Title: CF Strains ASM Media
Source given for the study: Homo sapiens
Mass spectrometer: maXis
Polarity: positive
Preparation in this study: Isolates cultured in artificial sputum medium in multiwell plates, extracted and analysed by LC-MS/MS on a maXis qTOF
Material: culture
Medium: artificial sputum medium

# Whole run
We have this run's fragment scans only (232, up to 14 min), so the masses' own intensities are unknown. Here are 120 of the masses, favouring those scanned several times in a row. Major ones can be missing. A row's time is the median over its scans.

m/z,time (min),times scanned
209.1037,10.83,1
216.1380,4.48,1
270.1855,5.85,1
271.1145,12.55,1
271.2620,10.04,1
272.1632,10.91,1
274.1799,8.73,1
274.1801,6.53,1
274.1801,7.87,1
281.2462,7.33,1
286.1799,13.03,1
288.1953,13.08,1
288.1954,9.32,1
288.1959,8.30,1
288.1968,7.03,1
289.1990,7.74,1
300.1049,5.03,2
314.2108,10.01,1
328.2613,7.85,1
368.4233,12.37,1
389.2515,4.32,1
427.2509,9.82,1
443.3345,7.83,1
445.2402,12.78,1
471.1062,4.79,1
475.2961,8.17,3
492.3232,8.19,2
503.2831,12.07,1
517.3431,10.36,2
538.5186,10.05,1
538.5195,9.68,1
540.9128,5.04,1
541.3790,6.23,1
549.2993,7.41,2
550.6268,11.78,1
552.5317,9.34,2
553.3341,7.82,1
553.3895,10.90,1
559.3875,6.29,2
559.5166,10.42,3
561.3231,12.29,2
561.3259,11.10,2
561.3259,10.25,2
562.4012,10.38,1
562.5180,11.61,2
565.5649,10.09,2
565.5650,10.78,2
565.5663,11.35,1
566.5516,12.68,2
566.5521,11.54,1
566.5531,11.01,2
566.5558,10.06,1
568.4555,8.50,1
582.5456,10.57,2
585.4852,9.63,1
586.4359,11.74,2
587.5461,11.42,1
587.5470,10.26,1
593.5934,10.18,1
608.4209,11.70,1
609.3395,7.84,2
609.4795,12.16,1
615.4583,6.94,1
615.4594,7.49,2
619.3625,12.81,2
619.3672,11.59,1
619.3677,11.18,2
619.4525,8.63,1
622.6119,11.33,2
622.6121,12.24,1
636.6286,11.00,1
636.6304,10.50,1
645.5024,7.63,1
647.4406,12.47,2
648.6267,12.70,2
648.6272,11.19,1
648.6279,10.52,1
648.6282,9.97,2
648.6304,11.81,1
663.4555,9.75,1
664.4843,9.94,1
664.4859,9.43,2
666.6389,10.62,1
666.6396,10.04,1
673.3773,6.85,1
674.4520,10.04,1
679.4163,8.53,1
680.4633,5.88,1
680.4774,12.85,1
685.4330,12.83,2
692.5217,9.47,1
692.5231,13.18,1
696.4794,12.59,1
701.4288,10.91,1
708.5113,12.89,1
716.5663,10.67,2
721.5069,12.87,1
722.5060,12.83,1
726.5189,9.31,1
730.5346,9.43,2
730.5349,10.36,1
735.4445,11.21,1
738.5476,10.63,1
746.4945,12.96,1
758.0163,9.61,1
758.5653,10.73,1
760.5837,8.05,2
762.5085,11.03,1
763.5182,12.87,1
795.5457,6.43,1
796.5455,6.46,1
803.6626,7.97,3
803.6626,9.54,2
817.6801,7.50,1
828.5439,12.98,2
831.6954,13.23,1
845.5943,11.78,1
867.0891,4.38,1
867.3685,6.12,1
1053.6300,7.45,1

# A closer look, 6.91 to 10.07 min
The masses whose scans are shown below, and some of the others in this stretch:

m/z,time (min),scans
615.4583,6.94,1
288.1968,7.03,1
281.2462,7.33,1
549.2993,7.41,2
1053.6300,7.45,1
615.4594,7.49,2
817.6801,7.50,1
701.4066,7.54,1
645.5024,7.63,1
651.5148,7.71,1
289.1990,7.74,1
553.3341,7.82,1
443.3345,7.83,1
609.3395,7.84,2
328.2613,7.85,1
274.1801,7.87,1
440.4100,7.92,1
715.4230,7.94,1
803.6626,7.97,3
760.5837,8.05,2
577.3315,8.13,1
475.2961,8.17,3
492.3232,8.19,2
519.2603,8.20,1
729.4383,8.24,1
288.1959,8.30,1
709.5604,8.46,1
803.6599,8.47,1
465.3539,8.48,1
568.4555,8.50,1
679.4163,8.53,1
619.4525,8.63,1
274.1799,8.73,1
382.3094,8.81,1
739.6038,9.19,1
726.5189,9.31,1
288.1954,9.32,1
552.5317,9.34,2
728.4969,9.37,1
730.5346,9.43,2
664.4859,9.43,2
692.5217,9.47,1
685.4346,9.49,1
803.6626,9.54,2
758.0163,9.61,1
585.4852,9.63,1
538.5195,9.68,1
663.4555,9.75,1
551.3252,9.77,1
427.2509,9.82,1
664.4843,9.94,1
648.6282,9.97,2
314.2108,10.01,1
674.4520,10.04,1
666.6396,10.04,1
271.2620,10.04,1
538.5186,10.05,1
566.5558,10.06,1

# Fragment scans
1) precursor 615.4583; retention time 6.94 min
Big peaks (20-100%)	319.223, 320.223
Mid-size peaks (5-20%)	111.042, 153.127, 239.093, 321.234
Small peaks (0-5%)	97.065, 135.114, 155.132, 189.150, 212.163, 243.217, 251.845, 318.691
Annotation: Composition C36H64NaO6+; not identified further. A better scan would help confirm this. Estimated probability 0.94.
Peaks:
- 111.042 C4H8NaO2+
- 153.127 C10H17O+
- 239.093 C12H15O5+
- 319.223 C18H32NaO3+

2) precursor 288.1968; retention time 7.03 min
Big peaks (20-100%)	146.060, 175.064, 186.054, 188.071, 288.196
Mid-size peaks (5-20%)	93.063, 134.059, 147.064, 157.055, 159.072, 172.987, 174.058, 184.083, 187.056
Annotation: Composition C18H26NO2+; not identified further.

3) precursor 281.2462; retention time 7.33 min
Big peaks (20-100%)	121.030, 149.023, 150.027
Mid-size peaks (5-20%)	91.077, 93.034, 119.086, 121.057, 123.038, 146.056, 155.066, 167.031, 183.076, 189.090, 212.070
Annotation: Tentative composition C18H33O2+. This spectrum alone may not be enough to confirm it. Some main peaks are unassigned, so the spectrum may be mixed.

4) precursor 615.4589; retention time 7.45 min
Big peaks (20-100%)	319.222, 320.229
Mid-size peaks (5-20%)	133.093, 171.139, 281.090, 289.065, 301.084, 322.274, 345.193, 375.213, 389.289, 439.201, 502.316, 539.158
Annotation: Tentative composition C36H64NaO6+. This spectrum alone may not be enough to confirm it. Estimated probability 0.58.
Peaks:
- 171.139 C10H19O2+
- 319.222 C18H32NaO3+
- 375.213 C20H32NaO5+
- 389.289 C21H41O6+

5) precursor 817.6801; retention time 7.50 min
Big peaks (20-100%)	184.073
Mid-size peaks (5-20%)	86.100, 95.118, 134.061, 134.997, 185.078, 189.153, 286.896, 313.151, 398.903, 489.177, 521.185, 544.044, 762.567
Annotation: Probably PC O-38:2, C46H90NO7P, as [M+NH4]+. Estimated probability 0.75.
Peaks:
- 134.061 C8H8NO+
- 184.073 C5H15NO4P+
- 313.151 C11H26N2O6P+

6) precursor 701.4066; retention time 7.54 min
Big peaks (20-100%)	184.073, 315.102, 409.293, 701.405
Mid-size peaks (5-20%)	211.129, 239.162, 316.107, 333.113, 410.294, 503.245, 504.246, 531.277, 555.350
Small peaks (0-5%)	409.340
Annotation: Precursor loses C6H10O4 to 555.350. Candidate ion formulas, none certain: C41H54FN4O5+, score 0.28. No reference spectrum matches.

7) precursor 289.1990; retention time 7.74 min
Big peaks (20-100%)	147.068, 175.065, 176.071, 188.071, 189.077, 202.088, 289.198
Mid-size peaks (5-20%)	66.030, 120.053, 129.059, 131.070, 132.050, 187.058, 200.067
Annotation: Tentative composition C18H26NO2+. The selected precursor is its M+1 isotope peak.

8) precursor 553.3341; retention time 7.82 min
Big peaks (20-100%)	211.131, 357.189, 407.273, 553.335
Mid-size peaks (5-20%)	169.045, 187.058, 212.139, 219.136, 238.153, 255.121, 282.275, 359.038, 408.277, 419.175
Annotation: Likely formula C28H50O9 ([M+Na]+, ion C28H50NaO9+). Estimated probability 0.92. Class: Fatty Acyls. A better scan would help confirm this.
Structure candidates for C28H50O9 [M+Na]+, most likely first:
- CCCCCCC=CCC(CC(=O)OC(CCCCCCC)CC(=O)O)OC1OC(C)C(O)C(O)C1O, p=0.11
- CCCCCCCC=CC(CC(=O)O)OC(=O)CC(CCCCCCC)OC1OC(C)C(O)C(O)C1O (in silico), p=0.10
- not listed, p=0.79
Peaks:
- 187.058 C6H12NaO5+
- 211.131 C10H20NaO3+
- 553.335 precursor

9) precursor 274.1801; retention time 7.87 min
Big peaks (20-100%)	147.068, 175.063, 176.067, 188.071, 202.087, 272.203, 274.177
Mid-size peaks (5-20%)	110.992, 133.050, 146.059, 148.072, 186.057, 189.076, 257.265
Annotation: Candidate ion formulas, none certain: C17H24NO2+, score 0.63. The first would be C17H23NO2 as [M+H]+. If C17H24NO2+: fragments: 202.087 C12H12NO2+, 188.071 C11H10NO2+, 146.059 C9H8NO+. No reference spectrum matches.

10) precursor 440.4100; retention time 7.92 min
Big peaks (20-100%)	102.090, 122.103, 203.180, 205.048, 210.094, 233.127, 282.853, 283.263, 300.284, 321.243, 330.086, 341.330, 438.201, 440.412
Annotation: Tentative composition C27H54NO3+. Some main peaks are unassigned, so the spectrum may be mixed.

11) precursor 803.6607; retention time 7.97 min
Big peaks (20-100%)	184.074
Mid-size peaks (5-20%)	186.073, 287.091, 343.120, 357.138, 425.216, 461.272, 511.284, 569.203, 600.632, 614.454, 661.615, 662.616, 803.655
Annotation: Composition C45H92N2O7P+; not identified further. A better scan would help confirm this. Estimated probability 0.91.
Peaks:
- 184.074 C5H15NO4P+
- 662.616 C39H85NO4P+
- 803.655 precursor

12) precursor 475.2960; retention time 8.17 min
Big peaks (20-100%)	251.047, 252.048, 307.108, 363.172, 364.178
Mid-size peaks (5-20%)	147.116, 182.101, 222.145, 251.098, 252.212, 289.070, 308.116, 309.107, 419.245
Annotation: Tentatively bis(2,4-ditert-butylphenyl) hydrogen phosphate, CC(C)(C)c1ccc(OP(=O)(O)Oc2ccc(C(C)(C)C)cc2C(C)(C)C)c(C(C)(C)C)c1 (C28H43O4P, [M+H]+). Estimated probability 0.64.
Structure candidates for C28H43O4P [M+H]+, most likely first:
- bis(2,4-ditert-butylphenyl) hydrogen phosphate, CC(C)(C)c1ccc(OP(=O)(O)Oc2ccc(C(C)(C)C)cc2C(C)(C)C)c(C(C)(C)C)c1, p=0.64
- not listed, p=0.36
Peaks:
- 147.116 C11H15+
- 251.047 C12H12O4P+
- 307.108 C16H20O4P+
- 363.172 C20H28O4P+

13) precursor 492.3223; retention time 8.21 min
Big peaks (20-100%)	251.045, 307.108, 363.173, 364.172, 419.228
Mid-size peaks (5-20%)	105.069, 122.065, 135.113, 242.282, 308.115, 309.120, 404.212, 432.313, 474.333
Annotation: Appears at about the same time as scan 12, and together they fit one molecule, C28H43O4P, as [M+H]+ there and [M+NH4]+ here. Without that clue: Tentative composition C30H42N3O3+. Estimated probability 0.65.
Peaks:
- 105.069 C8H9+
- 135.113 C5H15N2O2+
- 307.108 C18H15N2O3+
- 363.173 C22H23N2O3+

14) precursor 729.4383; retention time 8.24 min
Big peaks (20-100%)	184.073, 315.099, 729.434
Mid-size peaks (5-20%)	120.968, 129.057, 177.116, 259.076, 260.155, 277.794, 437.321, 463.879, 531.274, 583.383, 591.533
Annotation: Precursor loses C6H10O4 to 583.383. No confident formula. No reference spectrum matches.

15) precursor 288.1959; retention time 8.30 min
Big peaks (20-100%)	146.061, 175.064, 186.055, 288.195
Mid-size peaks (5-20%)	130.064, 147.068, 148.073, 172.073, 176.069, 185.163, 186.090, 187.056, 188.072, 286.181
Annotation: Composition C18H26NO2+; not identified further.

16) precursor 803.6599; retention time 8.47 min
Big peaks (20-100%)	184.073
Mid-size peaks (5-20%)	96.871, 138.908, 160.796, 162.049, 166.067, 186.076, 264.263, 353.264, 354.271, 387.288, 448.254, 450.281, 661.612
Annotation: Tentative composition C45H92N2O7P+. A better scan would help confirm this. Estimated probability 0.73.
Peaks:
- 184.073 C5H15NO4P+

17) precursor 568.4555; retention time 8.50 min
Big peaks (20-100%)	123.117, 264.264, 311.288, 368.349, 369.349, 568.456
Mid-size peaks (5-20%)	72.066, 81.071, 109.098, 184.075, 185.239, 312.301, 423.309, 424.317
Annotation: Likely formula C33H61NO6 ([M+H]+, ion C33H62NO6+). A better scan would help confirm this. Estimated probability 0.80.
Structure candidates for C33H61NO6 [M+H]+, most likely first:
- CCCCCCCCCCCCCCCCCC(=O)OCCN1C(C)(C)CC(OC(=O)CCC(=O)O)CC1(C)C (in silico), p=0.16
- not listed, p=0.84
Peaks:
- 81.071 C6H9+
- 123.117 C9H15+
- 184.075 C12H10NO+
- 368.349 C23H46NO2+
- 423.309 C25H43O5+
- 568.456 precursor

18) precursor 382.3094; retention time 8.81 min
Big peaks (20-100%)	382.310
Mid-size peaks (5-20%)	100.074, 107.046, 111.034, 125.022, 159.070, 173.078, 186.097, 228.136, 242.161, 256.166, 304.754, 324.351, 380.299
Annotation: Tentative composition C26H40NO+. A better scan would help confirm this.

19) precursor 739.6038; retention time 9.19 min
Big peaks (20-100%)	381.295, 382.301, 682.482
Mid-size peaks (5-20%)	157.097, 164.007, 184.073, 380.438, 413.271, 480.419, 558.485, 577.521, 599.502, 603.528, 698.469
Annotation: Tentative composition C42H84NaO8+. A better scan would help confirm this. Estimated probability 0.90.
Peaks:
- 381.295 C21H42NaO4+
- 577.521 C35H70NaO4+
- 603.528 C37H72NaO4+

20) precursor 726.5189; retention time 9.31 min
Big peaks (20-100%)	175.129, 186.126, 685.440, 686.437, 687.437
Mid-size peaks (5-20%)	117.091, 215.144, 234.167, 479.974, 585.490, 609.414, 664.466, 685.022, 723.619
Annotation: Tentative composition C39H78KNO6P+. Another ion of the same compound would help confirm this.

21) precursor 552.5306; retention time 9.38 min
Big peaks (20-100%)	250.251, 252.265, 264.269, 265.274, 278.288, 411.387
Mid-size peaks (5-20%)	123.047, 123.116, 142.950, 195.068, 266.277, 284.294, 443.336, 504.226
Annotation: Composition C35H70NO3+; not identified further. A better scan would help confirm this.

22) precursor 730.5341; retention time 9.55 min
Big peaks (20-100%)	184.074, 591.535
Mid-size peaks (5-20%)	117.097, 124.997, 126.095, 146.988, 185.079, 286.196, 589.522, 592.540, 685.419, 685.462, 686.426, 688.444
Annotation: Tentative composition C40H77NO8P+. Estimated probability 0.75.
Peaks:
- 184.074 C5H15NO4P+
- 589.522 C38H69O4+
- 591.535 C38H71O4+

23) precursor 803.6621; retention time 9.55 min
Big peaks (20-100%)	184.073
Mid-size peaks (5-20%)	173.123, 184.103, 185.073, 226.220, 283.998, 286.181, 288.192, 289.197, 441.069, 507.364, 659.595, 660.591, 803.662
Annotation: Probably SM 40:1;O3, C45H91N2O7P, as [M+H]+. Estimated probability 0.75.
Peaks:
- 184.073 C5H15NO4P+
- 286.181 C18H24NO2+
- 289.197 C22H25+
- 660.591 C42H78NO4+
- 803.662 precursor

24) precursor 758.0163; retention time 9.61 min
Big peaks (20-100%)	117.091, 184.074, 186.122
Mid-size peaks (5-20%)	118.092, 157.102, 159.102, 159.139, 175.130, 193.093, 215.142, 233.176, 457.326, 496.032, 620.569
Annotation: Fragments with one fitting formula: 159.139 C9H19O2+, 157.102 C12H13+. No confident formula. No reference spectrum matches.

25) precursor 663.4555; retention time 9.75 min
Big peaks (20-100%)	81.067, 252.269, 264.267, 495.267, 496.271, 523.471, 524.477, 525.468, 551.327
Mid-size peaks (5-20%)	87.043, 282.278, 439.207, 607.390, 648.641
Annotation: Composition C42H64O4P+; not identified further. A better scan would help confirm this. Some main peaks are unassigned, so the spectrum may be mixed.

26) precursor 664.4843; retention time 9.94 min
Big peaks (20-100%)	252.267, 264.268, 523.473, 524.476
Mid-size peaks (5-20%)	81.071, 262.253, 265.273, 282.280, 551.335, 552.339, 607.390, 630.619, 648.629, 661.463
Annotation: Fragments with one fitting formula: 81.071 C6H9+. No confident formula. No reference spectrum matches.

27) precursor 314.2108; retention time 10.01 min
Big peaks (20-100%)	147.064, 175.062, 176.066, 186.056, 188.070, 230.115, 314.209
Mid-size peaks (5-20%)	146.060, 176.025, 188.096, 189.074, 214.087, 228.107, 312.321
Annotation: Likely formula C20H27NO2 ([M+H]+, ion C20H28NO2+). Estimated probability 0.84. Class: Quinolines and derivatives.
Peaks:
- 146.060 C9H8NO+
- 186.056 C11H8NO2+
- 188.070 C11H10NO2+
- 214.087 C13H12NO2+
- 314.209 precursor

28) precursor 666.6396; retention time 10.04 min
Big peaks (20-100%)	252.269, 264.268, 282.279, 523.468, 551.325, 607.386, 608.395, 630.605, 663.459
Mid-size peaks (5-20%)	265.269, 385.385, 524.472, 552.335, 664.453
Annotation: Tentatively the lipid Cer 42:1;O3 (C42H83NO4, [M+H]+). Estimated probability 0.58.
Peaks:
- 252.269 C17H34N+
- 264.268 C18H34N+
- 282.279 C18H36NO+
- 523.468 C33H63O4+

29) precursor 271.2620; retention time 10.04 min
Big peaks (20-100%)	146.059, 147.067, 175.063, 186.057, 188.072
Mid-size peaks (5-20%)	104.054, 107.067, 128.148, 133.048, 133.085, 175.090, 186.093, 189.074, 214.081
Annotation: No confident formula. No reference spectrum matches.

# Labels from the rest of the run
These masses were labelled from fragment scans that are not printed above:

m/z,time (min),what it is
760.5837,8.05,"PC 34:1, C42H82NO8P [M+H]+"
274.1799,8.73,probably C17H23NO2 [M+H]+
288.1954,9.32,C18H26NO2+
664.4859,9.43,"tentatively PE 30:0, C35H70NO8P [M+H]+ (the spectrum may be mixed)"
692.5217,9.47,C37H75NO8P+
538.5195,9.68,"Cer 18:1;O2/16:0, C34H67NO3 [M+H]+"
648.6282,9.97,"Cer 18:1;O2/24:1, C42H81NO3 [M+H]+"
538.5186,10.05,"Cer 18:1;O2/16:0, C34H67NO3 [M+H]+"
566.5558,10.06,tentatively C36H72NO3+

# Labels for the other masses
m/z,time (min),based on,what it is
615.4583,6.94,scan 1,probably C36H64NaO6+
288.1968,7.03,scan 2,probably C18H26NO2+
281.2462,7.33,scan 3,tentatively C18H33O2+ (the spectrum may be mixed)
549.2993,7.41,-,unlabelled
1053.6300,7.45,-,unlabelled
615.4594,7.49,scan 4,tentatively C36H64NaO6+
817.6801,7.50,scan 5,"likely PC O-38:2, C46H90NO7P [M+NH4]+"
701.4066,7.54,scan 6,unlabelled
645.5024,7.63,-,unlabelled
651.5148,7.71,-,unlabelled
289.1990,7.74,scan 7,perhaps an isotope peak of C18H26NO2+
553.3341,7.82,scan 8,probably C28H50O9 [M+Na]+
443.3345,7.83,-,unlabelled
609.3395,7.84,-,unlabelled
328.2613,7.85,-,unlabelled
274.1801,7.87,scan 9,unlabelled
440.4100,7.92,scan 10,tentatively C27H54NO3+ (the spectrum may be mixed)
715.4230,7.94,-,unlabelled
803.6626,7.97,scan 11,probably C45H92N2O7P+
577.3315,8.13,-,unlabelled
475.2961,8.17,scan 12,"tentatively bis(2,4-ditert-butylphenyl) hydrogen phosphate, C28H43O4P [M+H]+, usually a lab contaminant"
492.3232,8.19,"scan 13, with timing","tentatively C30H42N3O3+, though it may just be [M+NH4]+ of the molecule that gives 475.2961 (C28H43O4P), usually a lab contaminant"
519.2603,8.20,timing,"probably [M+2Na-H]+ of the molecule that gives 475.2961 (C28H43O4P), usually a lab contaminant"
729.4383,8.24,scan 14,unlabelled
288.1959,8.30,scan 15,probably C18H26NO2+
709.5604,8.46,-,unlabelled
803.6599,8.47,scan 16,tentatively C45H92N2O7P+
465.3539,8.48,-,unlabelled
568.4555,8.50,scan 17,probably C33H61NO6 [M+H]+
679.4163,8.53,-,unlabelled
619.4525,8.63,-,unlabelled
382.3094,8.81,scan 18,tentatively C26H40NO+
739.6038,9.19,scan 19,tentatively C42H84NaO8+
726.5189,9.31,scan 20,tentatively C39H78KNO6P+
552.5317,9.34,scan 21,probably C35H70NO3+
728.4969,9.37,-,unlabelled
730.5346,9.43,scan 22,tentatively C40H77NO8P+
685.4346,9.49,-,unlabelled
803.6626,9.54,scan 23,"likely SM 40:1;O3, C45H91N2O7P [M+H]+"
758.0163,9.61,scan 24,unlabelled
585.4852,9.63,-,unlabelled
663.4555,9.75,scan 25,probably C42H64O4P+ (the spectrum may be mixed)
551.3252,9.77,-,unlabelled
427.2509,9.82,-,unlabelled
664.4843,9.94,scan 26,unlabelled
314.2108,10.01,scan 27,probably C20H27NO2 [M+H]+
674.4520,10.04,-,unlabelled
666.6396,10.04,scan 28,"tentatively Cer 42:1;O3, C42H83NO4 [M+H]+"
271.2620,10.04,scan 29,unlabelled

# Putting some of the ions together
- At 8.17 min, 2 masses probably come from one molecule, tentatively bis(2,4-ditert-butylphenyl) hydrogen phosphate (C28H43O4P), usually a lab contaminant: 475.2961 [M+H]+ and 519.2603 [M+2Na-H]+.